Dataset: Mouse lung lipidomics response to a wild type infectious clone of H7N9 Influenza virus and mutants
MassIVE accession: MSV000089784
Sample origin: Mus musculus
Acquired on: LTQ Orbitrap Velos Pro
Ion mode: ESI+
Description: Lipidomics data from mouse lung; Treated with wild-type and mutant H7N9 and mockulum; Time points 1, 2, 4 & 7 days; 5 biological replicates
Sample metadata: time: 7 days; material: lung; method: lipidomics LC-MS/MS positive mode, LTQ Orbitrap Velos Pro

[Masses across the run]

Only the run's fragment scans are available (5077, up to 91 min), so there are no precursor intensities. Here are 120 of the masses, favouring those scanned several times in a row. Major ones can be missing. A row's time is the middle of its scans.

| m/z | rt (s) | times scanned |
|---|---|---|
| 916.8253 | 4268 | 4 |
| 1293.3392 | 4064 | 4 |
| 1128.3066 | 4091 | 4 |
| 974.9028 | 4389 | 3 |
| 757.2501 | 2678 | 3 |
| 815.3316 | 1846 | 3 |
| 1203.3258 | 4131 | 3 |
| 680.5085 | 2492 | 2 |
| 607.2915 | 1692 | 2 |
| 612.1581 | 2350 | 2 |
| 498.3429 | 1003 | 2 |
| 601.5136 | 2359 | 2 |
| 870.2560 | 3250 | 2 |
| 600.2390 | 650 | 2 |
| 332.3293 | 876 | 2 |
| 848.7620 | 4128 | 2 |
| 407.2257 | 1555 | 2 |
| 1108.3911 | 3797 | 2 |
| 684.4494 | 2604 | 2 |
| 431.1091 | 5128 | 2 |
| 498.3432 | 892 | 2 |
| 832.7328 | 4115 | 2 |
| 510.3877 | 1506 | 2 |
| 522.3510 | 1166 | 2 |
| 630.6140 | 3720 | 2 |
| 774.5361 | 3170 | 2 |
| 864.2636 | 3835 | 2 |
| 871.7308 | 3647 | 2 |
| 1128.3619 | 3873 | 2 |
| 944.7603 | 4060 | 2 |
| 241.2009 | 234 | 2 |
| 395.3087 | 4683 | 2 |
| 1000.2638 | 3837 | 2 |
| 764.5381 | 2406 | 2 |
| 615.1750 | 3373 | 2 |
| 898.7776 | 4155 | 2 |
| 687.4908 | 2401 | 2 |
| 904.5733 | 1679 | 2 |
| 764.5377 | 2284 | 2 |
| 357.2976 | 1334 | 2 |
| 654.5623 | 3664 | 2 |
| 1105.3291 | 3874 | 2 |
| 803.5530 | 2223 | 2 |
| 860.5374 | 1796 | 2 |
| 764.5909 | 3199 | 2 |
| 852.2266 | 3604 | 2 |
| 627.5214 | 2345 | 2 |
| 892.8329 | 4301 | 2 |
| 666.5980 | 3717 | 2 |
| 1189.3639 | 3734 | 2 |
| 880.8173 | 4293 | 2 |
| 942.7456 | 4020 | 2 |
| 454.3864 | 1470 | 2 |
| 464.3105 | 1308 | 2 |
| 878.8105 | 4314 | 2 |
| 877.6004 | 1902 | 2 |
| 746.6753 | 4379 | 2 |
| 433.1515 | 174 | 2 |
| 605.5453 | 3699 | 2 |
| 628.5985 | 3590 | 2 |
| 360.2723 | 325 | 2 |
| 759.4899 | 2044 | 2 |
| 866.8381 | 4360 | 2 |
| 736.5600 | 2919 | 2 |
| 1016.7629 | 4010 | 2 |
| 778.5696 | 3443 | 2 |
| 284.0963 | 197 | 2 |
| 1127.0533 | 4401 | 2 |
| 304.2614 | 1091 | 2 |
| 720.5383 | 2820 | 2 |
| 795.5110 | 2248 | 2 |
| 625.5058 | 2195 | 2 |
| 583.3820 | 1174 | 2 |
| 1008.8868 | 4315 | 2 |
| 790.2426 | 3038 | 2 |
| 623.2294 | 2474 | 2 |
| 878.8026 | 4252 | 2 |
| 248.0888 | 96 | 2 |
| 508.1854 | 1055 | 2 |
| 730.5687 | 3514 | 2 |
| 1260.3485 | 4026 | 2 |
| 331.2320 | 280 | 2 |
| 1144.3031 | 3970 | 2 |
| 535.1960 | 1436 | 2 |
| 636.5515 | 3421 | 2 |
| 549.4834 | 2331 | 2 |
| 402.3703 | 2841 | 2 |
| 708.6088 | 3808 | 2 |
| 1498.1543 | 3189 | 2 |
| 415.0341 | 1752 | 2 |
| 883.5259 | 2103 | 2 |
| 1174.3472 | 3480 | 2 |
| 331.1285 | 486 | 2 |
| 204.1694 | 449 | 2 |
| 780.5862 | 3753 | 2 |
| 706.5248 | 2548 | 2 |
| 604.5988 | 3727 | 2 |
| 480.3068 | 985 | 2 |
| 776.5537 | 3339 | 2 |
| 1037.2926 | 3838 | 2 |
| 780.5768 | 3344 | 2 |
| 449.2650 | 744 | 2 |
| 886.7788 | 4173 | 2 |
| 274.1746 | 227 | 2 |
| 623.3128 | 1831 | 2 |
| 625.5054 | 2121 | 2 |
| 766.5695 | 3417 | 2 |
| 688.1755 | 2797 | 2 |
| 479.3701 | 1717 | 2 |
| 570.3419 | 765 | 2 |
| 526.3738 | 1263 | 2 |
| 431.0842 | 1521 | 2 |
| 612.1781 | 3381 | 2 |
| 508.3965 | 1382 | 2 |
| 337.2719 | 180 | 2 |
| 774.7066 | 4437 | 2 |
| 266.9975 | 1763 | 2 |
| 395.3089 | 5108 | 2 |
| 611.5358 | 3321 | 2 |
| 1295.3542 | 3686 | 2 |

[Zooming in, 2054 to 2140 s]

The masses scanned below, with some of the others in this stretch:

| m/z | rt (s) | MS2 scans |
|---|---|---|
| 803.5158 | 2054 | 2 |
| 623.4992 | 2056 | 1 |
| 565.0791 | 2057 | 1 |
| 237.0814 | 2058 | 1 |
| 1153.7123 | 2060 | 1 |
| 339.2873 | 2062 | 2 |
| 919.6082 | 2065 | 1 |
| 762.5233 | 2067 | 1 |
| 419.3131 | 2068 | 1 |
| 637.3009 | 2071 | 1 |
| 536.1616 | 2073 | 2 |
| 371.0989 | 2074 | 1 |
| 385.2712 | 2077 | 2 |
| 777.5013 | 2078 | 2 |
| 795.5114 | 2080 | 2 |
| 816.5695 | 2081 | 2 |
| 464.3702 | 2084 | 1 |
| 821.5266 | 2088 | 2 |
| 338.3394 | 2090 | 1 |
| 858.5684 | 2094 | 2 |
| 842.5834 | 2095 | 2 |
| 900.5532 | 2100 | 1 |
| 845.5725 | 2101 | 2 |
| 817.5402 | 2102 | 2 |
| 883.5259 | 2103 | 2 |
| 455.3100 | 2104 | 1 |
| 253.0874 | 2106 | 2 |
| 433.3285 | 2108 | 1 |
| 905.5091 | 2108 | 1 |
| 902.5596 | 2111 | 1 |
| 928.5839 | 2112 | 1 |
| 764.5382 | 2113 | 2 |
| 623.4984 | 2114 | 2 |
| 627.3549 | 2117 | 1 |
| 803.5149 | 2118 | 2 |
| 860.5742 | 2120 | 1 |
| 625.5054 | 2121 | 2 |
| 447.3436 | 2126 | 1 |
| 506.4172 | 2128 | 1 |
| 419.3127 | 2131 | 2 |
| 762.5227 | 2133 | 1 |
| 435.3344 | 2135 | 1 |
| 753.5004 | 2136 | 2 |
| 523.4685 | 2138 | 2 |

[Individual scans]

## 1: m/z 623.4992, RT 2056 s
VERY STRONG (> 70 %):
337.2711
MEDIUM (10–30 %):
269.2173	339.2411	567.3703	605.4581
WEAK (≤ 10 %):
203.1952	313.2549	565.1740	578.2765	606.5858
Tentative composition C41H67O4+. (p = 0.59).
Annotated peaks: 337.2711 C21H37O3+

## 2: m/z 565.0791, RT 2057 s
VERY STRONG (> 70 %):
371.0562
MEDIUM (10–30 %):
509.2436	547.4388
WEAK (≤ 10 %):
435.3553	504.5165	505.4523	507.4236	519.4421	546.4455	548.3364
Tentative composition C16H27N2O16P2+.

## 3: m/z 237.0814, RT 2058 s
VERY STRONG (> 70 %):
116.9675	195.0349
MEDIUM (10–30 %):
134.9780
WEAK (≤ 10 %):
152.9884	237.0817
Reads as inorganic or metal-containing ion. (p = 0.93)

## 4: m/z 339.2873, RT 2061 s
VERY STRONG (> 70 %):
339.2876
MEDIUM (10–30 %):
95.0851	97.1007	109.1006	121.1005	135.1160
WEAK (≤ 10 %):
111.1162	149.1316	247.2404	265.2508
Likely formula C21H40O4 ([M+H-H2O]+, ion C21H39O3+). (p = 0.84).
Annotated peaks: 339.2876 C21H39O3+ (precursor); 265.2508 C18H33O+; 247.2404 C18H31+; 149.1316 C11H17+; 135.1160 C10H15+; 121.1005 C9H13+; 111.1162 C8H15+; 109.1006 C8H13+; 97.1007 C7H13+; 95.0851 C7H11+

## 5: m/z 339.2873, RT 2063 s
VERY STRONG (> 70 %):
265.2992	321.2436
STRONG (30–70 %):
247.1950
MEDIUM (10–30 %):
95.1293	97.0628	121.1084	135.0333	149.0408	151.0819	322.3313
Composition C21H39O3+; not identified further. This scan alone may not settle the call. Much of the strong signal is not assigned to this ion.

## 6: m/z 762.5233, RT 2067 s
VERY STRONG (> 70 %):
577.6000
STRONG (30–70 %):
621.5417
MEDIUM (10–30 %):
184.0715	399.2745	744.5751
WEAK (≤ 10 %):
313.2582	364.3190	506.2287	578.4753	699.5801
Tentative composition C40H77NO10P+. Much of the strong signal is not assigned to this ion.

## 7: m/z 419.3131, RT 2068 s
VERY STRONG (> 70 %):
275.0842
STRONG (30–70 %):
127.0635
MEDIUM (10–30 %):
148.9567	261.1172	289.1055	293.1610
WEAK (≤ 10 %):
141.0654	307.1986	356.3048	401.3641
Tentative composition C26H43O4+. This scan alone may not settle the call. Much of the strong signal is not assigned to this ion.

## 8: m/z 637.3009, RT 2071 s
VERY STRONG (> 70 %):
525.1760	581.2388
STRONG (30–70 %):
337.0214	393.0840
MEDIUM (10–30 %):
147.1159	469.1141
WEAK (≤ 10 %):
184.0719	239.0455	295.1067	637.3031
Tentative composition C33H51O8P2+. (p = 0.58).
Possible structures for C33H50O8P2 [M+H]+ (probability): CC(C)(C)c1ccc(OP2(=O)OCC3(CO2)COP(=O)(Oc2ccc(C(C)(C)C)cc2C(C)(C)C)OC3)c(C(C)(C)C)c1, p=28%; something else, p=72%
Annotated peaks: 637.3031 C33H51O8P2+ (precursor); 581.2388 C29H43O8P2+; 525.1760 C25H35O8P2+; 469.1141 C21H27O8P2+; 393.0840 C15H23O8P2+; 337.0214 C11H15O8P2+; 239.0455 C11H12O4P+; 147.1159 C11H15+

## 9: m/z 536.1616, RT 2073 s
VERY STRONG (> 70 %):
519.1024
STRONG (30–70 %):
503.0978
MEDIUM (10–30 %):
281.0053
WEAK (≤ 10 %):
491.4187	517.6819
Reads as siloxane background ion. This scan alone may not settle the call. (p = 0.93)

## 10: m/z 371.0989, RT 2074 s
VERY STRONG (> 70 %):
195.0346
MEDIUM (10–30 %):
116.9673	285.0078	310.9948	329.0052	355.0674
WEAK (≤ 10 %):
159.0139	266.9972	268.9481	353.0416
Reads as siloxane background ion. This scan alone may not settle the call. (p = 0.93)

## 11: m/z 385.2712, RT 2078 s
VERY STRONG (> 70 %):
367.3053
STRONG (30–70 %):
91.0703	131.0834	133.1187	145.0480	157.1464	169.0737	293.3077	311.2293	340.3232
Not annotated.

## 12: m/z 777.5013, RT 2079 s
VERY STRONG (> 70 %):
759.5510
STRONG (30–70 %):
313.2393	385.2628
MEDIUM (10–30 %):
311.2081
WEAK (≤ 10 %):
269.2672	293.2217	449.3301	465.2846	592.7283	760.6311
Tentative composition C44H74O9P+. This ion alone may not settle the call. Much of the strong signal is not assigned to this ion.

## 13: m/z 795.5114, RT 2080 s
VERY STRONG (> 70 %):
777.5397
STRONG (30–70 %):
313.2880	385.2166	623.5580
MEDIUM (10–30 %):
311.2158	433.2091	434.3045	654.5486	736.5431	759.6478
Composition C44H76O10P+; not identified further. This scan alone may not settle the call.

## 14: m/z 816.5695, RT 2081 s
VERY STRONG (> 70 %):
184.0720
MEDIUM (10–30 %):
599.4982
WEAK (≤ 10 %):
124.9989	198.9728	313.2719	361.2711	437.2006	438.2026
Probably PS 38:2, C44H82NO10P, as [M+H]+. (p = 0.89).
Annotated peaks: 599.4982 C39H67O4+; 313.2719 C19H37O3+; 184.0720 C5H15NO4P+

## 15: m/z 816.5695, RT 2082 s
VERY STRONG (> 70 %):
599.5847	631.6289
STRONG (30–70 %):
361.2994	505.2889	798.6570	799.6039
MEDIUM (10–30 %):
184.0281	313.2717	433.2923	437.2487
Tentative composition C44H83NO10P+.
Annotated peaks: 505.2889 C25H46O8P+; 433.2923 C26H41O5+; 313.2717 C19H37O3+; 184.0281 C8H9O3P+•

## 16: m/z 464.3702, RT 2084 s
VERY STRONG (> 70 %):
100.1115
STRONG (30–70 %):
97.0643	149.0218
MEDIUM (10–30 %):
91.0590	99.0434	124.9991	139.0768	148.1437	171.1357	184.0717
Low-mass fragments fit 148.1437 C6H18N3O+, 100.1115 C6H14N+, 99.0434 C5H7O2+, 97.0643 C6H9O+.

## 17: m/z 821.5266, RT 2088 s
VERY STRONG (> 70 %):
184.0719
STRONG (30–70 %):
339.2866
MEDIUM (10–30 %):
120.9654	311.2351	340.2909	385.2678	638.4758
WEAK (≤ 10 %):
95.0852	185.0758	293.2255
Low-mass fragments fit 95.0852 C7H11+.

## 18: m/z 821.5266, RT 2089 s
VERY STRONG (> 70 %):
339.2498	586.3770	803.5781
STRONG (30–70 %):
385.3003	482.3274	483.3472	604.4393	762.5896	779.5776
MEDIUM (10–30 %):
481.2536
Tentative composition C46H78O10P+. This scan alone may not settle the call.

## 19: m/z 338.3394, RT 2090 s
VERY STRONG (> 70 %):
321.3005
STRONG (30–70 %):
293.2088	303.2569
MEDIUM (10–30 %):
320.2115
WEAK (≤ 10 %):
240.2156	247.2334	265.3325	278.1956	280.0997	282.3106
Tentative composition C22H44NO+.

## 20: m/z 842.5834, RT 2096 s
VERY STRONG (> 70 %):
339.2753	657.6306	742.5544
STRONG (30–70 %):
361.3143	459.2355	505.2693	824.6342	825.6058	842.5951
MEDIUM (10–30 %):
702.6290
Likely formula C46H84NO10P ([M+H]+, ion C46H85NO10P+). This scan alone may not settle the call. (p = 0.87).
Annotated peaks: 842.5951 C46H85NO10P+ (precursor); 459.2355 C26H35O7+

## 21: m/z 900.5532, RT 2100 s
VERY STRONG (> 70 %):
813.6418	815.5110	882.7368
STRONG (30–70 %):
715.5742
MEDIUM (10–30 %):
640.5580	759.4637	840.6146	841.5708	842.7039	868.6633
Composition C47H83NO13P+; not identified further. This ion alone may not settle the call.

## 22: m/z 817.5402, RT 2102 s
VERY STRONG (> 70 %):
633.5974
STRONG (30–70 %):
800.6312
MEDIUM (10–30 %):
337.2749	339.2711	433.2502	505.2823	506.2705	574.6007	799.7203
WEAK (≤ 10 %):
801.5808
Tentative composition C48H73N4O7+. This ion alone may not settle the call. Much of the strong signal is not assigned to this ion.

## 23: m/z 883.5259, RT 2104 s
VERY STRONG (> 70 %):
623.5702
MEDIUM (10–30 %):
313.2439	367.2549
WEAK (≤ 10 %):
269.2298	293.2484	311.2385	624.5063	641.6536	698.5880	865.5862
Probably PI 38:6, C47H79O13P, as [M+H]+. This scan alone may not settle the call. (p = 0.90).
Annotated peaks: 623.5702 C43H75O2+

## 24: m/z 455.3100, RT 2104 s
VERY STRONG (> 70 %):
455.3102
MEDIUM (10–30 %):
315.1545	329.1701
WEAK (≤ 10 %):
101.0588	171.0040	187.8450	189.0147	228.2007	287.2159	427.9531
Tentatively CC(C)CCCCCCCOC(=O)c1ccccc1C(=O)OCCCCCCC(C)C or a related isomer (C27H44O4, [M+Na]+). (p = 0.50).
Annotated peaks: 455.3102 C27H44NaO4+ (precursor); 329.1701 C18H26NaO4+; 315.1545 C17H24NaO4+; 189.0147 C8H6NaO4+; 101.0588 C5H9O2+

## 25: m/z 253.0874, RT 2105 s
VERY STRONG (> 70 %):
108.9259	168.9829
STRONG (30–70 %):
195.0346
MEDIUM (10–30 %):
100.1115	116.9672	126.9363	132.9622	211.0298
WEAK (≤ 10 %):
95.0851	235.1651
Low-mass fragments fit 95.0851 C7H11+.

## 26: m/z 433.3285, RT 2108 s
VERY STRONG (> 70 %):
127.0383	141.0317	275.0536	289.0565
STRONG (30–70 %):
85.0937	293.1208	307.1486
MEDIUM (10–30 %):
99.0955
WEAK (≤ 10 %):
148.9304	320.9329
Tentative composition C27H45O4+. This ion alone may not settle the call. Much of the strong signal is not assigned to this ion.

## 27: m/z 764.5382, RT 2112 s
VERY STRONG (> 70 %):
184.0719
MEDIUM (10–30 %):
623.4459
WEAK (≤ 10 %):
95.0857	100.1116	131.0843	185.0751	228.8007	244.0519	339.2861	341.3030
Likely formula C40H78NO10P ([M+H]+, ion C40H79NO10P+). (p = 1.00).
Annotated peaks: 339.2861 C21H39O3+; 184.0719 C5H15NO4P+; 131.0843 C10H11+; 100.1116 C6H14N+; 95.0857 C7H11+

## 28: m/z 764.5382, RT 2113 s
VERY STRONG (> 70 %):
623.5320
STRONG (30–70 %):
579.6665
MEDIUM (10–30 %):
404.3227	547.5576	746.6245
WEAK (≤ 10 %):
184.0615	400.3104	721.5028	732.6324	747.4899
Tentative composition C40H79NO10P+.
Annotated peaks: 623.5320 C35H76O6P+

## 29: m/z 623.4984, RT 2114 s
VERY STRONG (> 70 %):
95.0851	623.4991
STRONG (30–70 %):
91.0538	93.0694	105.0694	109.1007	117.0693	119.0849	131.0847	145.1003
Likely formula C41H68O5 ([M+H-H2O]+, ion C41H67O4+). (p = 0.96). Class: Glycerolipids.
Annotated peaks: 623.4991 C41H67O4+ (precursor); 145.1003 C11H13+; 131.0847 C10H11+; 119.0849 C9H11+; 117.0693 C9H9+; 109.1007 C8H13+; 105.0694 C8H9+; 95.0851 C7H11+; 93.0694 C7H9+; 91.0538 C7H7+

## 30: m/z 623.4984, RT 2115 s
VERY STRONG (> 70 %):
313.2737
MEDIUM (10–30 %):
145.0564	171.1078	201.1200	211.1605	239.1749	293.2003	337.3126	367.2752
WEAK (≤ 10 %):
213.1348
Composition C41H67O4+; not identified further. This scan alone may not settle the call.

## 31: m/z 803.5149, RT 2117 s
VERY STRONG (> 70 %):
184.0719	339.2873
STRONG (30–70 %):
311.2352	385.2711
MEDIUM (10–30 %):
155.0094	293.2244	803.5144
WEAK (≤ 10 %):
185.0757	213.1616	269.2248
Not annotated.

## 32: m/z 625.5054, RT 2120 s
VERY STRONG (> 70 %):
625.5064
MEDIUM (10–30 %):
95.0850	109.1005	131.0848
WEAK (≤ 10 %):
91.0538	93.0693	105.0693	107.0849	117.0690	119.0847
Low-mass fragments fit 131.0848 C10H11+, 119.0847 C9H11+, 117.0690 C9H9+, 109.1005 C8H13+, 107.0849 C8H11+, 105.0693 C8H9+, 95.0850 C7H11+, 93.0693 C7H9+, 91.0538 C7H7+.

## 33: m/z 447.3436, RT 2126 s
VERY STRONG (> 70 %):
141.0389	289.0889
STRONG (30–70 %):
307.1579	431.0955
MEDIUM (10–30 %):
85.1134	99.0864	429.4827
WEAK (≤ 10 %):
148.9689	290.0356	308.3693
Tentative composition C28H47O4+. This ion alone may not settle the call. Much of the strong signal is not assigned to this ion.

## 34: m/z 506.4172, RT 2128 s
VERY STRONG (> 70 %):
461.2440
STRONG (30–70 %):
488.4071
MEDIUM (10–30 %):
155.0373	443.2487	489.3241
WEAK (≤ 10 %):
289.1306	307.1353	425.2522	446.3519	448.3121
Tentative composition C31H56NO4+. Much of the strong signal is not assigned to this ion.

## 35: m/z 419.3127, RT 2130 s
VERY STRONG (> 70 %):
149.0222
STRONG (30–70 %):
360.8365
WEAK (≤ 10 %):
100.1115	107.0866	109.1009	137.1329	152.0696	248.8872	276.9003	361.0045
Likely formula C26H42O4 ([M+H]+, ion C26H43O4+). (p = 0.86).
Annotated peaks: 149.0222 C8H5O3+; 109.1009 C8H13+

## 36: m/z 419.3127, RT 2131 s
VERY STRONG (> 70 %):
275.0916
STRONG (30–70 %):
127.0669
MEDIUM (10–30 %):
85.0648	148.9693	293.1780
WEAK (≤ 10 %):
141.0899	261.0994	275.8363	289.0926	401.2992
Tentative composition C26H43O4+. This scan alone may not settle the call. Much of the strong signal is not assigned to this ion.

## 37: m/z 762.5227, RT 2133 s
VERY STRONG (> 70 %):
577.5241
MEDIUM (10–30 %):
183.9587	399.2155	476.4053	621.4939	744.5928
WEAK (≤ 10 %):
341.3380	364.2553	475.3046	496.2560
Tentative composition C40H77NO10P+.

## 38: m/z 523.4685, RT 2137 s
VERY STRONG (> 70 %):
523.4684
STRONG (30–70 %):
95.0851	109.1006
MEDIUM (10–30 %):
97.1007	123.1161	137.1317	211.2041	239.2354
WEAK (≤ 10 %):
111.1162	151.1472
Tentative composition C33H63O4+.
Annotated peaks: 523.4684 C33H63O4+ (precursor); 239.2354 C16H31O+; 211.2041 C14H27O+; 151.1472 C11H19+; 137.1317 C10H17+; 123.1161 C9H15+; 111.1162 C8H15+; 109.1006 C8H13+; 97.1007 C7H13+; 95.0851 C7H11+

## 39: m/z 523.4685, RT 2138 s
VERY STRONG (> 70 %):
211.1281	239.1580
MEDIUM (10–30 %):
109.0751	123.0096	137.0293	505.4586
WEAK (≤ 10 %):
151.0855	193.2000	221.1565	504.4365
Composition C33H63O4+; not identified further. This scan alone may not settle the call.

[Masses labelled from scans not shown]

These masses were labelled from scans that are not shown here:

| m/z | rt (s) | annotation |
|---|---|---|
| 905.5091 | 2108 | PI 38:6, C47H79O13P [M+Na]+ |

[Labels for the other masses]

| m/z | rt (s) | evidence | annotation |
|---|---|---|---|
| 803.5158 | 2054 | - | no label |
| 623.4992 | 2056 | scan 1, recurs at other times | tentatively C41H67O4+ (perhaps background, or a peak's tail) |
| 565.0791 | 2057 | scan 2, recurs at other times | tentatively C16H27N2O16P2+ (perhaps background, or a peak's tail) |
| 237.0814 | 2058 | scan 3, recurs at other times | probably an inorganic or metal-containing ion (perhaps background, or a peak's tail) |
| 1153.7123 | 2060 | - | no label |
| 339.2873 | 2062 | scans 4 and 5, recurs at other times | probably C21H40O4 [M+H-H2O]+ (perhaps background, or a peak's tail) |
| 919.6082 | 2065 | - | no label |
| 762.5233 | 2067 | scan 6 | tentatively C40H77NO10P+ (the spectrum may be mixed) |
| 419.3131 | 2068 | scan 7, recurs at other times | tentatively C26H43O4+ (the spectrum may be mixed) (perhaps background, or a peak's tail) |
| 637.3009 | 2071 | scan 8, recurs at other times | tentatively C33H51O8P2+ (perhaps background, or a peak's tail) |
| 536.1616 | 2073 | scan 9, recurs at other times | probably a siloxane background ion (perhaps background, or a peak's tail) |
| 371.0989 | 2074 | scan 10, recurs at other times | probably a siloxane background ion (perhaps background, or a peak's tail) |
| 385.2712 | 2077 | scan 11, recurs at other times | no label (perhaps background, or a peak's tail) |
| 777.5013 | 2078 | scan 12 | tentatively C44H74O9P+ (the spectrum may be mixed) |
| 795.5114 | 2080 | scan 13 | probably C44H76O10P+ |
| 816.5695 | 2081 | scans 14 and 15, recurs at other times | likely PS 38:2, C44H82NO10P [M+H]+ (perhaps background, or a peak's tail) |
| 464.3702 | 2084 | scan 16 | no label |
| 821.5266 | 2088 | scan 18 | tentatively C46H78O10P+ |
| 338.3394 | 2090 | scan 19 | tentatively C22H44NO+ |
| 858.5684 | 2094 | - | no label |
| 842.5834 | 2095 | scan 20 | probably C46H84NO10P [M+H]+ |
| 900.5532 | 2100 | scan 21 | probably C47H83NO13P+ |
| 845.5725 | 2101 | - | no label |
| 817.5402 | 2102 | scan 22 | tentatively C48H73N4O7+ (the spectrum may be mixed) |
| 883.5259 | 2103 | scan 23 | likely PI 38:6, C47H79O13P [M+H]+ |
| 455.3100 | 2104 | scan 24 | tentatively CC(C)CCCCCCCOC(=O)c1ccccc1C(=O)OCCCCCCC(C)C or an isomer, C27H44O4 [M+Na]+, usually a lab contaminant |
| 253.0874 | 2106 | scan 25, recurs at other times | no label (perhaps background, or a peak's tail) |
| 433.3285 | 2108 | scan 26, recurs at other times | tentatively C27H45O4+ (the spectrum may be mixed) (perhaps background, or a peak's tail) |
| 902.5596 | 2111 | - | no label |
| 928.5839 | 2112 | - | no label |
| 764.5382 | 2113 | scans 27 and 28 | probably C40H78NO10P [M+H]+ |
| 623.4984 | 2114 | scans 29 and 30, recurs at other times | probably C41H68O5 [M+H-H2O]+ (perhaps background, or a peak's tail) |
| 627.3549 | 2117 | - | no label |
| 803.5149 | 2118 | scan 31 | no label |
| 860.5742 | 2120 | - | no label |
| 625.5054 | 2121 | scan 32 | no label |
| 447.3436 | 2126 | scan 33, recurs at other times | tentatively C28H47O4+ (the spectrum may be mixed) (perhaps background, or a peak's tail) |
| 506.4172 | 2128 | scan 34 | tentatively C31H56NO4+ (the spectrum may be mixed) |
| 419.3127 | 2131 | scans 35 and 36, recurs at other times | probably C26H42O4 [M+H]+ (perhaps background, or a peak's tail) |
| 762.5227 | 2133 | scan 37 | tentatively C40H77NO10P+ |
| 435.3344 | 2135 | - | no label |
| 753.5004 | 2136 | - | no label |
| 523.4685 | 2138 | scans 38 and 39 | tentatively C33H63O4+ |